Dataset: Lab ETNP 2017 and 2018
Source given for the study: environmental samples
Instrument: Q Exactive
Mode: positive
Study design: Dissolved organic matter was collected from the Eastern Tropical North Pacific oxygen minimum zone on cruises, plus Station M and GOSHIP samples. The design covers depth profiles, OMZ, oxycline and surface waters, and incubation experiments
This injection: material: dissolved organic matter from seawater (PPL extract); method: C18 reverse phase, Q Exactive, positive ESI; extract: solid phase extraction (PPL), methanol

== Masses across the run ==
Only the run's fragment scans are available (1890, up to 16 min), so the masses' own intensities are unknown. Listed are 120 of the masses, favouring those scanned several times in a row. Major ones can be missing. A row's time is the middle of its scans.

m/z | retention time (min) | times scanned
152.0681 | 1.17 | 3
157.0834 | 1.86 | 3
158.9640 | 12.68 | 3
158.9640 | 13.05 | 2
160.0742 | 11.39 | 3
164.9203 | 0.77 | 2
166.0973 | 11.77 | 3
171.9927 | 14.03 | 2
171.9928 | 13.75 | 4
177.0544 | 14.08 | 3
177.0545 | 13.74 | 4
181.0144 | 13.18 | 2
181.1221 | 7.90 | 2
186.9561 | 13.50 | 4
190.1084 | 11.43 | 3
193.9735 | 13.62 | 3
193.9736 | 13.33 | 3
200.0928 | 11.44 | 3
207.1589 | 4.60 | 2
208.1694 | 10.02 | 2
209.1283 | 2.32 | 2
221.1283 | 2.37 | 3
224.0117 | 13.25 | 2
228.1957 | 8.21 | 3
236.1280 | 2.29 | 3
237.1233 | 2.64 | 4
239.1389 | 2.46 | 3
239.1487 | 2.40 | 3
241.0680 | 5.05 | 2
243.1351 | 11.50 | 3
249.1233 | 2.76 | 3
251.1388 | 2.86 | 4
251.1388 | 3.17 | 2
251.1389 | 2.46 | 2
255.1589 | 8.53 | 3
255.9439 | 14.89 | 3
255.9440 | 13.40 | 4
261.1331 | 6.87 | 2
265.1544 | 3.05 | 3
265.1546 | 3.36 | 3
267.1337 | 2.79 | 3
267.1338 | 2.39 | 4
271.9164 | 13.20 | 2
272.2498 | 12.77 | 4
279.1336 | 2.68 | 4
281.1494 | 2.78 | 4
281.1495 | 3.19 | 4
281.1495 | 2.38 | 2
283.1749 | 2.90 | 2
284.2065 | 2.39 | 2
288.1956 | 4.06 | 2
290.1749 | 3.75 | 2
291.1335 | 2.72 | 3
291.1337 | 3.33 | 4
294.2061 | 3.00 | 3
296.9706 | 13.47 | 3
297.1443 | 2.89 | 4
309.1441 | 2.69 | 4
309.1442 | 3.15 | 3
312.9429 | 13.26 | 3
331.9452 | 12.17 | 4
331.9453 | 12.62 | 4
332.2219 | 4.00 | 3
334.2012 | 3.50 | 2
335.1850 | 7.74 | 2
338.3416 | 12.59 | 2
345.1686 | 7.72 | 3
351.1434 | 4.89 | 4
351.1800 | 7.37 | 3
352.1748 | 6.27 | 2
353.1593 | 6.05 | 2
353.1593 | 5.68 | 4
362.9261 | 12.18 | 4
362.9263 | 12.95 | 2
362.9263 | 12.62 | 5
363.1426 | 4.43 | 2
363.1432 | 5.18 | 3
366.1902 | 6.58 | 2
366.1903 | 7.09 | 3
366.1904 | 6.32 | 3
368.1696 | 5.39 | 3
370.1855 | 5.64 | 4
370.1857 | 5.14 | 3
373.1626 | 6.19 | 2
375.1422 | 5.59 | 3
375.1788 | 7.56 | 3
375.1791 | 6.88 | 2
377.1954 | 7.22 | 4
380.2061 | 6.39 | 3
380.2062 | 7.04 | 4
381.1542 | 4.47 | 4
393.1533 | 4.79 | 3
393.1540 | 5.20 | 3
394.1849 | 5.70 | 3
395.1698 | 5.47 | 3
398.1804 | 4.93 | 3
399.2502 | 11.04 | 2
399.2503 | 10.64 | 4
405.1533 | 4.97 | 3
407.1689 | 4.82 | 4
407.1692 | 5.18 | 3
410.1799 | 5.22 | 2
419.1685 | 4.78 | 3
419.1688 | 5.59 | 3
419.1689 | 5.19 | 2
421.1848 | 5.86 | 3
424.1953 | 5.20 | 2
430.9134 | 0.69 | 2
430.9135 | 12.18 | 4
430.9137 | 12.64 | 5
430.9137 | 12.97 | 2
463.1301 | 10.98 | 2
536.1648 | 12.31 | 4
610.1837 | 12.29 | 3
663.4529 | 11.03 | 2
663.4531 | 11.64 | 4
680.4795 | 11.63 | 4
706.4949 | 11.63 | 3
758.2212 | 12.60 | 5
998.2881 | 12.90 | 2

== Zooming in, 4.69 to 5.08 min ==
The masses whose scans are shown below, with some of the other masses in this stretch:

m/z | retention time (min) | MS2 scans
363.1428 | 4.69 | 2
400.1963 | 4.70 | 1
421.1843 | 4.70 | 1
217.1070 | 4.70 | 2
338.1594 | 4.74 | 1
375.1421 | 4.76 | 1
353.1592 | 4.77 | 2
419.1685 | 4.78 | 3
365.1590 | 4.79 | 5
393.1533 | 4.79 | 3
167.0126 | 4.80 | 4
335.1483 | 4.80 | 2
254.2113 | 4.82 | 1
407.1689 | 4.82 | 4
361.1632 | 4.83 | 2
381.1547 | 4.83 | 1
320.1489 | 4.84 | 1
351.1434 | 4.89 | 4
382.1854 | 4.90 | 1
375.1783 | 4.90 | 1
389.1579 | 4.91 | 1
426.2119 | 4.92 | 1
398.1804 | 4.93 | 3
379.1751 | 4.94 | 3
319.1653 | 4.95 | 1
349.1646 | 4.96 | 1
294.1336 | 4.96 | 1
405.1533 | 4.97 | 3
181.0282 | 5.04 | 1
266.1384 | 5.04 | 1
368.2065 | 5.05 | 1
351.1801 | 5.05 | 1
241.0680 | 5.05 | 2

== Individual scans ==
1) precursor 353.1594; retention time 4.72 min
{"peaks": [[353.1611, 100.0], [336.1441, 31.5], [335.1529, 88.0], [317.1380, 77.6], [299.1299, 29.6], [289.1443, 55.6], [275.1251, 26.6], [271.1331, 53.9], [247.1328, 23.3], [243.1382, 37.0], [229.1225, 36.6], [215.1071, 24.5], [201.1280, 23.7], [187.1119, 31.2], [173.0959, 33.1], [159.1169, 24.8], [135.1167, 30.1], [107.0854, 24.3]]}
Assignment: Likely formula C18H24O7 ([M+H]+, ion C18H25O7+). Confidence 0.92.
Peak formulas, by exact mass:
  107.0854 C8H11+
  135.1167 C10H15+
  159.1169 C12H15+
  173.0959 C12H13O+
  187.1119 C13H15O+
  201.1280 C14H17O+
  215.1071 C14H15O2+
  229.1225 C15H17O2+
  243.1382 C16H19O2+
  247.1328 C15H19O3+
  271.1331 C17H19O3+
  289.1443 C17H21O4+ loss of CH2O2 + H2O
  317.1380 C18H21O5+ loss of 2 H2O
  353.1611 precursor

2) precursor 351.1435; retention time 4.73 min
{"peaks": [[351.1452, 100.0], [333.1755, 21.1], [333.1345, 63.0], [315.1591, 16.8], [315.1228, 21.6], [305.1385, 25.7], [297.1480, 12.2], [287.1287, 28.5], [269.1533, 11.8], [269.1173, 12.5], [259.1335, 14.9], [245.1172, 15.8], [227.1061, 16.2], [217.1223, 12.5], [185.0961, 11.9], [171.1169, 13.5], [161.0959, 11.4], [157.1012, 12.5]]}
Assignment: Likely formula C18H22O7 ([M+H]+, ion C18H23O7+). Confidence 0.87.
Peak formulas, by exact mass:
  157.1012 C12H13+
  161.0959 C11H13O+
  171.1169 C13H15+
  185.0961 C13H13O+
  217.1223 C14H17O2+
  227.1061 C15H15O2+
  245.1172 C15H17O3+
  259.1335 C16H19O3+ loss of C2H4O4
  269.1173 C17H17O3+
  287.1287 C17H19O4+ loss of CH2O2 + H2O
  305.1385 C17H21O5+ loss of CH2O2
  315.1228 C18H19O5+ loss of 2 H2O
  351.1452 precursor

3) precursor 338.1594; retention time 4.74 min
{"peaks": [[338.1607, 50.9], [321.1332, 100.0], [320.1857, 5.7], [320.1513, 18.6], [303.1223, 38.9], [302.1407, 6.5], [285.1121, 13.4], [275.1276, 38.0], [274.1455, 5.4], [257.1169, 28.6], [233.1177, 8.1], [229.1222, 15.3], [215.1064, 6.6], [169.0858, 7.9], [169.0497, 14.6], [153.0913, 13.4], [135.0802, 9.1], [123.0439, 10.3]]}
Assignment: The ion is C17H24NO6+. Confidence 1.00.
Peak formulas, by exact mass:
  123.0439 C7H7O2+
  135.0802 C9H11O+
  153.0913 C9H13O2+
  169.0497 C8H9O4+
  169.0858 C9H13O3+
  215.1064 C14H15O2+
  229.1222 C15H17O2+
  233.1177 C14H17O3+
  257.1169 C16H17O3+
  275.1276 C16H19O4+ loss of CH5NO2
  285.1121 C17H17O4+ loss of 2 H2O + NH3
  303.1223 C17H19O5+ loss of H2O + NH3
  321.1332 C17H21O6+ loss of NH3
  338.1607 precursor

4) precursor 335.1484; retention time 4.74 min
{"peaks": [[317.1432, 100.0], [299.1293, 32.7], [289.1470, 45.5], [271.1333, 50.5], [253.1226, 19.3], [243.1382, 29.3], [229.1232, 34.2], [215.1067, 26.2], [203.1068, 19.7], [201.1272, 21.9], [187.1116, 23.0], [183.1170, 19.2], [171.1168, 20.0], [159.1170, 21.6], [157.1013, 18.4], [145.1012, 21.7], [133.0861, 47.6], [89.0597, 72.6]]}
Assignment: Precursor loses CH2O2 + H2O to 271.1333, C5H8O4 to 203.1068, C6H8O6 to 159.1170. Low-mass fragments fit 171.1168 C13H15+, 159.1170 C12H15+, 157.1013 C12H13+, 145.1012 C11H13+, 133.0861 C6H13O3+, 89.0597 C4H9O2+. Possible markers: 133.0861 (polyethylene glycol unit), 89.0597 (polyethylene glycol unit).

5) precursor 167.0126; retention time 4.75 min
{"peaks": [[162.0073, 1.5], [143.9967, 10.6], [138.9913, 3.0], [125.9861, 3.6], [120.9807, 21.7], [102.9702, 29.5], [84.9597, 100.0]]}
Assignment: Likely inorganic or metal-containing ion. Confidence 0.80.

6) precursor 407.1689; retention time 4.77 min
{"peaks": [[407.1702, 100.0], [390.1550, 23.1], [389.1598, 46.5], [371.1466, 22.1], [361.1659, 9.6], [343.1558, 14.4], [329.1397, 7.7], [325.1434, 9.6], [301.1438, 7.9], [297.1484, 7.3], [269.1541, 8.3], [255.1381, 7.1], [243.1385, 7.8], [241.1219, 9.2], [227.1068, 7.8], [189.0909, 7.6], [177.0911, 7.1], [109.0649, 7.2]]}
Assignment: Best ion formula, uncertain: C21H27O8+. Confidence 0.60.
Peak formulas, by exact mass:
  109.0649 C7H9O+
  177.0911 C11H13O2+
  189.0909 C12H13O2+
  227.1068 C15H15O2+
  241.1219 C16H17O2+
  243.1385 C16H19O2+
  255.1381 C17H19O2+
  269.1541 C18H21O2+
  297.1484 C19H21O3+
  301.1438 C18H21O4+
  325.1434 C20H21O4+
  389.1598 C21H25O7+ loss of H2O
  407.1702 precursor

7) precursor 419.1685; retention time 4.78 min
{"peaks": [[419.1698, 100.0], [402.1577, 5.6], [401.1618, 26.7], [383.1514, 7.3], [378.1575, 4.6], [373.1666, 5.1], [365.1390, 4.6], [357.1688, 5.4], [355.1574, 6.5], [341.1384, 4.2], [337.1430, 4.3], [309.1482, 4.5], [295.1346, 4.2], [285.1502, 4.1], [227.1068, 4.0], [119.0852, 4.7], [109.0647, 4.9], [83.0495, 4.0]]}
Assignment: Best ion formula, uncertain: C22H27O8+. Another ion of the same compound would help confirm this. Confidence 0.65.
Peak formulas, by exact mass:
  83.0495 C5H7O+
  109.0647 C7H9O+
  119.0852 C9H11+
  227.1068 C15H15O2+
  309.1482 C20H21O3+
  337.1430 C21H21O4+
  341.1384 C20H21O5+ loss of C2H6O3
  357.1688 C21H25O5+ loss of CH2O3
  365.1390 C22H21O5+ loss of 3 H2O
  419.1698 precursor

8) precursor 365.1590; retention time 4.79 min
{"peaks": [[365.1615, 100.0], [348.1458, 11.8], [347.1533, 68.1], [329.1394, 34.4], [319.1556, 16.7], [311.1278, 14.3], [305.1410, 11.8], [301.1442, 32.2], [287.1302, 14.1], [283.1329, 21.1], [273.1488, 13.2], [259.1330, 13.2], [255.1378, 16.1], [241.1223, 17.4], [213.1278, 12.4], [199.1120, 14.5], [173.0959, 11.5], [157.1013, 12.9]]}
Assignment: Likely formula C19H24O7 ([M+H]+, ion C19H25O7+). Confidence 0.93.
Peak formulas, by exact mass:
  157.1013 C12H13+
  173.0959 C12H13O+
  199.1120 C14H15O+
  213.1278 C15H17O+
  241.1223 C16H17O2+
  255.1378 C17H19O2+
  259.1330 C16H19O3+
  273.1488 C17H21O3+ loss of C2H4O4
  283.1329 C18H19O3+
  301.1442 C18H21O4+ loss of CH2O2 + H2O
  311.1278 C19H19O4+ loss of 3 H2O
  329.1394 C19H21O5+ loss of 2 H2O
  365.1615 precursor

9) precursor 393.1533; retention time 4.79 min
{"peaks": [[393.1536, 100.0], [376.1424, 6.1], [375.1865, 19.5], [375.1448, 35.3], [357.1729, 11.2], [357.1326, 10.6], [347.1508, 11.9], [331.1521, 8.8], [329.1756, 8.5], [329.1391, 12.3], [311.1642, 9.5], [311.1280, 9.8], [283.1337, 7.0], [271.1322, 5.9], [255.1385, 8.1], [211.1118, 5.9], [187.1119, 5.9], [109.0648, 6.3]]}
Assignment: Best ion formula, uncertain: C20H25O8+. Confidence 0.82.
Peak formulas, by exact mass:
  109.0648 C7H9O+
  187.1119 C13H15O+
  211.1118 C15H15O+
  255.1385 C17H19O2+
  271.1322 C17H19O3+
  283.1337 C18H19O3+
  311.1280 C19H19O4+
  329.1391 C19H21O5+ loss of CH2O2 + H2O
  357.1326 C20H21O6+ loss of 2 H2O
  375.1448 C20H23O7+ loss of H2O
  393.1536 precursor

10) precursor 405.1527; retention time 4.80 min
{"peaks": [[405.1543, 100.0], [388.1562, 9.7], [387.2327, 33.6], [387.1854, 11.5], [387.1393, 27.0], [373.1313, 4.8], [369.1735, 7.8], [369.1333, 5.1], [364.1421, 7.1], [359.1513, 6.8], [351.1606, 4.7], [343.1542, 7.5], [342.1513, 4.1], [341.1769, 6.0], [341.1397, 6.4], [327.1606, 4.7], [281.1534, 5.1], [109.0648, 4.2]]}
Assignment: Best ion formula, uncertain: C21H25O8+. This scan alone may not settle the call.

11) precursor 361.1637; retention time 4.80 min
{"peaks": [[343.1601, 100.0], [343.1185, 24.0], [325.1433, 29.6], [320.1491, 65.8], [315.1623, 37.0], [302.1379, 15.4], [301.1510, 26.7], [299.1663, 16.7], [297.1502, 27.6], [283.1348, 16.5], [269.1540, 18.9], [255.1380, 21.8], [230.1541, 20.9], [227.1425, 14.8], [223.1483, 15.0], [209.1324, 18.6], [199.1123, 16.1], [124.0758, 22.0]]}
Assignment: Precursor loses 2 H2O to 325.1433, C6H10O5 to 199.1123. Low-mass fragments fit 124.0758 C7H10NO+.

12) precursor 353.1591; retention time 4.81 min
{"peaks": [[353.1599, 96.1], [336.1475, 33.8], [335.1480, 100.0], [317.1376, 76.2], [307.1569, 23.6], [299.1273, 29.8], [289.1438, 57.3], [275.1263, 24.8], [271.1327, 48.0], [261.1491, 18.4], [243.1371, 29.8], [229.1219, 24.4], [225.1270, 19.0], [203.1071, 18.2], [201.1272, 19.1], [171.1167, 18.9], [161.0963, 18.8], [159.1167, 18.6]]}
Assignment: Likely formula C18H24O7 ([M+H]+, ion C18H25O7+). Confidence 0.94.
Candidates for C18H24O7 [M+H]+, with the chance of each:
  CC(O)C1OC(=O)CC2C1CC1OC(=O)C3(C)C(O)C4OC4C2(C)C13 (in silico): 9%
  C=C(C)C1C2OC(=O)C1C1(O)C3OC3C3(CCC(C)(O)O3)C1(C)C2O: 7%
  CC1C2OC3=C(C(=O)OC3(C)O)C(=O)C1(C)C1CCCCC1(O)C2O: 5%
  none of these: 79%
Peak formulas, by exact mass:
  159.1167 C12H15+
  161.0963 C11H13O+
  171.1167 C13H15+
  201.1272 C14H17O+
  203.1071 C13H15O2+
  225.1270 C16H17O+
  229.1219 C15H17O2+
  243.1371 C16H19O2+
  261.1491 C16H21O3+ loss of C2H4O4
  271.1327 C17H19O3+
  289.1438 C17H21O4+ loss of CH2O2 + H2O
  299.1273 C18H19O4+ loss of 3 H2O
  317.1376 C18H21O5+ loss of 2 H2O
  335.1480 C18H23O6+ loss of H2O
  353.1599 precursor

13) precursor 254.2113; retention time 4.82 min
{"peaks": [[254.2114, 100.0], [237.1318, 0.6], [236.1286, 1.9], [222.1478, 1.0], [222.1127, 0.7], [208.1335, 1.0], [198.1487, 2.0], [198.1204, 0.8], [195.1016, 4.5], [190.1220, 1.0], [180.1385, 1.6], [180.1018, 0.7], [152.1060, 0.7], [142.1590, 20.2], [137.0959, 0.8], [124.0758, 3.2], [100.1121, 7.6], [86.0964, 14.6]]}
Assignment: The ion is C15H28NO2+. Confidence 0.99.
Peak formulas, by exact mass:
  86.0964 C5H12N+
  100.1121 C6H14N+
  124.0758 C7H10NO+
  142.1590 C9H20N+
  180.1385 C11H18NO+ loss of C4H10O
  198.1487 C11H20NO2+ loss of C4H8
  254.2114 precursor

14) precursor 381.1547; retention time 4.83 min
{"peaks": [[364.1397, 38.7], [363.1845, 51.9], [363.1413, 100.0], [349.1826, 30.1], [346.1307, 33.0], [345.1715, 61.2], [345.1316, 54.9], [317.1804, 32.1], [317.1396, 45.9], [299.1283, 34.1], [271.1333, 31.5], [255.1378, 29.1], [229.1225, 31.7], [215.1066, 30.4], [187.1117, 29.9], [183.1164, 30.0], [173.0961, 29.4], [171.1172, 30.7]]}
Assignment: Precursor loses CH2O2 + H2O to 317.1396. Low-mass fragments fit 171.1172 C13H15+.

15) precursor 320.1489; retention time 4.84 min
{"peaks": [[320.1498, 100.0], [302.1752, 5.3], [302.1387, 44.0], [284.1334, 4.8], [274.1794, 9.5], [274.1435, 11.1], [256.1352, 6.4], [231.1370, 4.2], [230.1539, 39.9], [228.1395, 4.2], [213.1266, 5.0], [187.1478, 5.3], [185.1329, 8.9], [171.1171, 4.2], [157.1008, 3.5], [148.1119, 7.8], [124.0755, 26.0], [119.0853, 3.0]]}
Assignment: The ion is C17H22NO5+. Confidence 0.99.
Peak formulas, by exact mass:
  119.0853 C9H11+
  124.0755 C7H10NO+
  148.1119 C10H14N+
  157.1008 C12H13+
  171.1171 C13H15+
  185.1329 C14H17+
  187.1478 C14H19+
  213.1266 C15H17O+
  230.1539 C15H20NO+ loss of C2H2O4
  231.1370 C15H19O2+ loss of C2H3NO3
  274.1435 C16H20NO3+ loss of CH2O2
  302.1387 C17H20NO4+ loss of H2O
  320.1498 precursor

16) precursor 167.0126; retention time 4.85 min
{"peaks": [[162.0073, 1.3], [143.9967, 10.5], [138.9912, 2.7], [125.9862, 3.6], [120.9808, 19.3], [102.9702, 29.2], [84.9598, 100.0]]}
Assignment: Likely inorganic or metal-containing ion. Confidence 0.80.

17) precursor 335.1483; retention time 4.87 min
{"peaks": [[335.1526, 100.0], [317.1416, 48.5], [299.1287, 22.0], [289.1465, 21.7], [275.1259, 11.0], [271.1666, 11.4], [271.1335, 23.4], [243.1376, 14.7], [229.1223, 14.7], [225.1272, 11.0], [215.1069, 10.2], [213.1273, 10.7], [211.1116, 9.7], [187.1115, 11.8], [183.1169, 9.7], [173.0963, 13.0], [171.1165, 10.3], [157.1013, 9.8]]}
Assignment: Precursor loses CH2O2 + H2O to 271.1335, C6H10O5 to 173.0963. Low-mass fragments fit 171.1165 C13H15+, 157.1013 C12H13+.

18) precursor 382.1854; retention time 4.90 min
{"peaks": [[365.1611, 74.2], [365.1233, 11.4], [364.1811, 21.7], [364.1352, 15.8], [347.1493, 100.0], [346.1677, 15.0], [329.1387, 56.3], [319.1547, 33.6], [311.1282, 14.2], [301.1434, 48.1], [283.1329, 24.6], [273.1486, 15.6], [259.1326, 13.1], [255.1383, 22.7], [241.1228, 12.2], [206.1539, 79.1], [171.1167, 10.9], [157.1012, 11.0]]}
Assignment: The ion is C19H28NO7+. Confidence 1.00.
Peak formulas, by exact mass:
  157.1012 C12H13+
  171.1167 C13H15+
  206.1539 C13H20NO+
  241.1228 C16H17O2+
  255.1383 C17H19O2+
  259.1326 C16H19O3+
  273.1486 C17H21O3+
  283.1329 C18H19O3+
  301.1434 C18H21O4+
  311.1282 C19H19O4+
  319.1547 C18H23O5+ loss of CH5NO2
  329.1387 C19H21O5+ loss of 2 H2O + NH3
  347.1493 C19H23O6+ loss of H2O + NH3

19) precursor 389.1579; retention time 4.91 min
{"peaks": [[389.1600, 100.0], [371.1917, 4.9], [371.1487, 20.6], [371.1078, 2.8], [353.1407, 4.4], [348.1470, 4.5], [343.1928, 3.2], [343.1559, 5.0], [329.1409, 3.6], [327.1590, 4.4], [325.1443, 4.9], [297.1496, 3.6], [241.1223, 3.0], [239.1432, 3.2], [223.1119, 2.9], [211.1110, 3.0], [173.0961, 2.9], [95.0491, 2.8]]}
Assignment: Best ion formula, uncertain: C21H25O7+. This spectrum alone may not be enough to confirm it. Confidence 0.62.
Peak formulas, by exact mass:
  95.0491 C6H7O+
  173.0961 C12H13O+
  211.1110 C15H15O+
  223.1119 C16H15O+
  239.1432 C17H19O+
  241.1223 C16H17O2+
  325.1443 C20H21O4+ loss of CH2O2 + H2O
  327.1590 C20H23O4+ loss of CH2O3
  371.1487 C21H23O6+ loss of H2O
  389.1600 precursor

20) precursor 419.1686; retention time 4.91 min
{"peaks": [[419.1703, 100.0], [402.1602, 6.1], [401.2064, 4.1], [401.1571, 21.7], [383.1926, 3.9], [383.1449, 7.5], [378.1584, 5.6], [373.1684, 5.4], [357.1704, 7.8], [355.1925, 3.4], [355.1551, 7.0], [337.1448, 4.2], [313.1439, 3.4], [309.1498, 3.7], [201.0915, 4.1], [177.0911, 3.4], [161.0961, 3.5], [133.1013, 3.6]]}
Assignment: Best ion formula, uncertain: C22H27O8+. This scan alone may not settle the call.

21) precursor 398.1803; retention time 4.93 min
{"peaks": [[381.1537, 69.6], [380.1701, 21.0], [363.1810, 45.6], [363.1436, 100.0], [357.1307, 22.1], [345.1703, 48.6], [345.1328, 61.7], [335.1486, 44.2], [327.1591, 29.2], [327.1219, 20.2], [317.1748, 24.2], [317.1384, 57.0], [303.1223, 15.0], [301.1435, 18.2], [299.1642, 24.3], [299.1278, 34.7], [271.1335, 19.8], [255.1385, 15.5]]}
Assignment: The ion is C19H28NO8+. Confidence 1.00.
Peak formulas, by exact mass:
  255.1385 C17H19O2+
  271.1335 C17H19O3+
  299.1278 C18H19O4+
  301.1435 C18H21O4+
  303.1223 C17H19O5+
  317.1384 C18H21O5+
  327.1219 C19H19O5+
  335.1486 C18H23O6+ loss of CH5NO2
  345.1328 C19H21O6+ loss of 2 H2O + NH3
  363.1436 C19H23O7+ loss of H2O + NH3
  380.1701 C19H26NO7+ loss of H2O
  381.1537 C19H25O8+ loss of NH3

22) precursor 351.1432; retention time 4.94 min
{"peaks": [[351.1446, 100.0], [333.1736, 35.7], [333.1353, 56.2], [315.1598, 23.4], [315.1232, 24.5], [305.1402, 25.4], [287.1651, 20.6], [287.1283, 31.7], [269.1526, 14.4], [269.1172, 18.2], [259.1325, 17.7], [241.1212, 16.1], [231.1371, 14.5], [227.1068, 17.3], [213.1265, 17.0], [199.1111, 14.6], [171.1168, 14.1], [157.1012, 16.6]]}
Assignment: The ion is C18H23O7+. Confidence 0.95.
Peak formulas, by exact mass:
  157.1012 C12H13+
  171.1168 C13H15+
  199.1111 C14H15O+
  213.1265 C15H17O+
  227.1068 C15H15O2+
  231.1371 C15H19O2+
  259.1325 C16H19O3+ loss of C2H4O4
  269.1172 C17H17O3+
  287.1283 C17H19O4+ loss of CH2O2 + H2O
  315.1232 C18H19O5+ loss of 2 H2O
  351.1446 precursor

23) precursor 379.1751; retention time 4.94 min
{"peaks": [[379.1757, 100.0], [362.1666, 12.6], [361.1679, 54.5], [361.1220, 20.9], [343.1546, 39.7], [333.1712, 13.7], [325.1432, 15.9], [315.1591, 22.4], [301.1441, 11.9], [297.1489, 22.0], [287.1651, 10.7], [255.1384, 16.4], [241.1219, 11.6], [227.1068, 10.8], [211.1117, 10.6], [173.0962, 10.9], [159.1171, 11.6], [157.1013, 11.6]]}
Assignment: Likely formula C20H26O7 ([M+H]+, ion C20H27O7+). Confidence 0.91.
Peak formulas, by exact mass:
  157.1013 C12H13+
  159.1171 C12H15+
  173.0962 C12H13O+
  211.1117 C15H15O+
  227.1068 C15H15O2+
  241.1219 C16H17O2+
  255.1384 C17H19O2+
  287.1651 C18H23O3+ loss of C2H4O4
  297.1489 C19H21O3+
  301.1441 C18H21O4+ loss of C2H6O3
  315.1591 C19H23O4+ loss of CH2O2 + H2O
  325.1432 C20H21O4+ loss of 3 H2O
  343.1546 C20H23O5+ loss of 2 H2O
  379.1757 precursor

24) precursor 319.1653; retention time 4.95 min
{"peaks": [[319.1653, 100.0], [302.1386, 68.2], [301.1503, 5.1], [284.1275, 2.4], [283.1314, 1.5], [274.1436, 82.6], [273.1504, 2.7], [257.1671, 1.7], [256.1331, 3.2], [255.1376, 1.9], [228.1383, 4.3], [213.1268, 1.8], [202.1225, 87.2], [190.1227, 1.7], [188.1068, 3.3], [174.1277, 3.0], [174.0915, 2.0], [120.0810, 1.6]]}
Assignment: Best ion formula, uncertain: C17H23N2O4+. Confidence 0.80.
Peak formulas, by exact mass:
  202.1225 C13H16NO+
  228.1383 C15H18NO+ loss of C2H5NO3
  274.1436 C16H20NO3+ loss of CH3NO
  302.1386 C17H20NO4+ loss of NH3
  319.1653 precursor

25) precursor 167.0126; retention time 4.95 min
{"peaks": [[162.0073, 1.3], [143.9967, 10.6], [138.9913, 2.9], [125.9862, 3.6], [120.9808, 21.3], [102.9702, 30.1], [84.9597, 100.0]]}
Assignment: Likely inorganic or metal-containing ion. Confidence 0.80.

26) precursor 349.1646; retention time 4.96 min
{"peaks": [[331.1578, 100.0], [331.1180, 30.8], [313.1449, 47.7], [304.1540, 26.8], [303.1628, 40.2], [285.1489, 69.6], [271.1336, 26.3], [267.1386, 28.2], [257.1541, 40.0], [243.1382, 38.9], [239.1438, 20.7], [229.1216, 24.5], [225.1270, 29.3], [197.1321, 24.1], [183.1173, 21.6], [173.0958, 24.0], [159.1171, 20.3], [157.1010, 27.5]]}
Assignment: Precursor loses 2 H2O to 313.1449, CH2O2 + H2O to 285.1489. Low-mass fragments fit 159.1171 C12H15+, 157.1010 C12H13+.

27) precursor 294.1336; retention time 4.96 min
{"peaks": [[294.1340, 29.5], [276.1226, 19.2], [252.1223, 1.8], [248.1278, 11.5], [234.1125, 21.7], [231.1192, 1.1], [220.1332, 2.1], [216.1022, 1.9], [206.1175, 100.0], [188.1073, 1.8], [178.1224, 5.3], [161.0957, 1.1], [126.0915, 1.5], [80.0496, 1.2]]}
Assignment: Likely formula C15H19NO5 ([M+H]+, ion C15H20NO5+). Confidence 0.86.
Peak formulas, by exact mass:
  178.1224 C11H16NO+
  206.1175 C12H16NO2+ loss of C3H4O3
  234.1125 C13H16NO3+ loss of C2H4O2
  248.1278 C14H18NO3+ loss of CH2O2
  276.1226 C15H18NO4+ loss of H2O
  294.1340 precursor

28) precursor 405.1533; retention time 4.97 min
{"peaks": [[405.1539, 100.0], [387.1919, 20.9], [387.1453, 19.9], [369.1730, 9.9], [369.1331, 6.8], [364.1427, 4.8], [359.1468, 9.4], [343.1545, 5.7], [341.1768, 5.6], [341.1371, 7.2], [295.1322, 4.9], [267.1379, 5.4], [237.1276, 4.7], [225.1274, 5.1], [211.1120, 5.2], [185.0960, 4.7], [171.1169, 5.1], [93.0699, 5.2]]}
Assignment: Best ion formula, uncertain: C21H25O8+. This scan alone may not settle the call. Confidence 0.79.
Peak formulas, by exact mass:
  93.0699 C7H9+
  171.1169 C13H15+
  185.0960 C13H13O+
  211.1120 C15H15O+
  225.1274 C16H17O+
  237.1276 C17H17O+
  267.1379 C18H19O2+
  295.1322 C19H19O3+
  341.1371 C20H21O5+ loss of CH2O2 + H2O
  343.1545 C20H23O5+ loss of CH2O3
  369.1331 C21H21O6+ loss of 2 H2O
  405.1539 precursor

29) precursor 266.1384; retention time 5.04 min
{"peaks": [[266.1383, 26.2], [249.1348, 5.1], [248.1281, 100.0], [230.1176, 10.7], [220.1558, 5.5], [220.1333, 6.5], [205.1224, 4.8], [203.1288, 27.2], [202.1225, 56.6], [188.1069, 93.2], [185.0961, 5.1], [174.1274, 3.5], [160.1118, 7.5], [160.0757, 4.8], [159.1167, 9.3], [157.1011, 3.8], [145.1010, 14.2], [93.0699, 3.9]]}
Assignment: The ion is C14H20NO4+. Confidence 1.00.
Peak formulas, by exact mass:
  145.1010 C11H13+
  159.1167 C12H15+
  160.0757 C10H10NO+
  160.1118 C11H14N+
  185.0961 C13H13O+
  188.1069 C12H14NO+ loss of C2H6O3
  202.1225 C13H16NO+ loss of CH2O2 + H2O
  205.1224 C13H17O2+ loss of CH3NO2
  220.1333 C13H18NO2+ loss of CH2O2
  230.1176 C14H16NO2+ loss of 2 H2O
  248.1281 C14H18NO3+ loss of H2O
  266.1383 precursor

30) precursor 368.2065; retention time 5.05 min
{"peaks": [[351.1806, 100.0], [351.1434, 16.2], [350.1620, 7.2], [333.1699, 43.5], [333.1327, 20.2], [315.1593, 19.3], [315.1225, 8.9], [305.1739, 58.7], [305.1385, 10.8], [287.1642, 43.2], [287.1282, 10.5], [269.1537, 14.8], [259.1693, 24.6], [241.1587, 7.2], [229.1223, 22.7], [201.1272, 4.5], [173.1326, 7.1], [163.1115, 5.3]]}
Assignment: Likely formula C19H26O6 ([M+NH4]+, ion C19H30NO6+). Confidence 0.99.
Peak formulas, by exact mass:
  163.1115 C11H15O+
  173.1326 C13H17+
  201.1272 C14H17O+
  241.1587 C17H21O+
  259.1693 C17H23O2+
  269.1537 C18H21O2+
  287.1282 C17H19O4+
  287.1642 C18H23O3+
  305.1385 C17H21O5+
  305.1739 C18H25O4+ loss of CH5NO2
  315.1593 C19H23O4+ loss of 2 H2O + NH3
  333.1699 C19H25O5+ loss of H2O + NH3
  351.1806 C19H27O6+ loss of NH3

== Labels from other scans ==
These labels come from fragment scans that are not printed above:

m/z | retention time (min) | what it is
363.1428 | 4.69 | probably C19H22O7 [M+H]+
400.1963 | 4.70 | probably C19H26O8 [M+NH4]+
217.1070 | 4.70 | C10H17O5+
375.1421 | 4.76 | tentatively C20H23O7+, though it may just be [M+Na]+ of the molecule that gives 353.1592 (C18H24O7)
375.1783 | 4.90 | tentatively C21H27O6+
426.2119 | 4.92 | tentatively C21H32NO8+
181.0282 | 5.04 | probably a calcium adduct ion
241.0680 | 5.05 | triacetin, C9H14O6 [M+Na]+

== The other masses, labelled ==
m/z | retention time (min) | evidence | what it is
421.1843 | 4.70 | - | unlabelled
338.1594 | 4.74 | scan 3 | C17H24NO6+
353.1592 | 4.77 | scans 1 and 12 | probably C18H24O7 [M+H]+
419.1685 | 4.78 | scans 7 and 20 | tentatively C22H27O8+
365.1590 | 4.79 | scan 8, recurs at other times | probably C19H24O7 [M+H]+ (perhaps background, or a peak's tail)
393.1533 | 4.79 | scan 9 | tentatively C20H25O8+
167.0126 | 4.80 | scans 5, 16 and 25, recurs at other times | probably an inorganic or metal-containing ion (perhaps background, or a peak's tail)
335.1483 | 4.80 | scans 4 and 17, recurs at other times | unlabelled (perhaps background, or a peak's tail)
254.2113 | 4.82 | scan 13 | C15H28NO2+
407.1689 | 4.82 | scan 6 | tentatively C21H27O8+
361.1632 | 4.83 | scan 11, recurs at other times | unlabelled (perhaps background, or a peak's tail)
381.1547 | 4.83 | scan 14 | unlabelled
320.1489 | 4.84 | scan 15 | C17H22NO5+
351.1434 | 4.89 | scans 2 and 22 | probably C18H22O7 [M+H]+
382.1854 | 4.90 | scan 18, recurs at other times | C19H28NO7+ (perhaps background, or a peak's tail)
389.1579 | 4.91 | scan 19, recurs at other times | tentatively C21H25O7+ (perhaps background, or a peak's tail)
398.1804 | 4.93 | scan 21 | C19H28NO8+
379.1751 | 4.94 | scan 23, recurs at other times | probably C20H26O7 [M+H]+ (perhaps background, or a peak's tail)
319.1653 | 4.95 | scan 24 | tentatively C17H23N2O4+
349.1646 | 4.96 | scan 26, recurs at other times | unlabelled (perhaps background, or a peak's tail)
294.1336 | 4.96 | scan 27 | probably C15H19NO5 [M+H]+
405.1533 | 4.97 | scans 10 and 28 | tentatively C21H25O8+
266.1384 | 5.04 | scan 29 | C14H20NO4+
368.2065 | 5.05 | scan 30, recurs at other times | probably C19H26O6 [M+NH4]+ (perhaps background, or a peak's tail)
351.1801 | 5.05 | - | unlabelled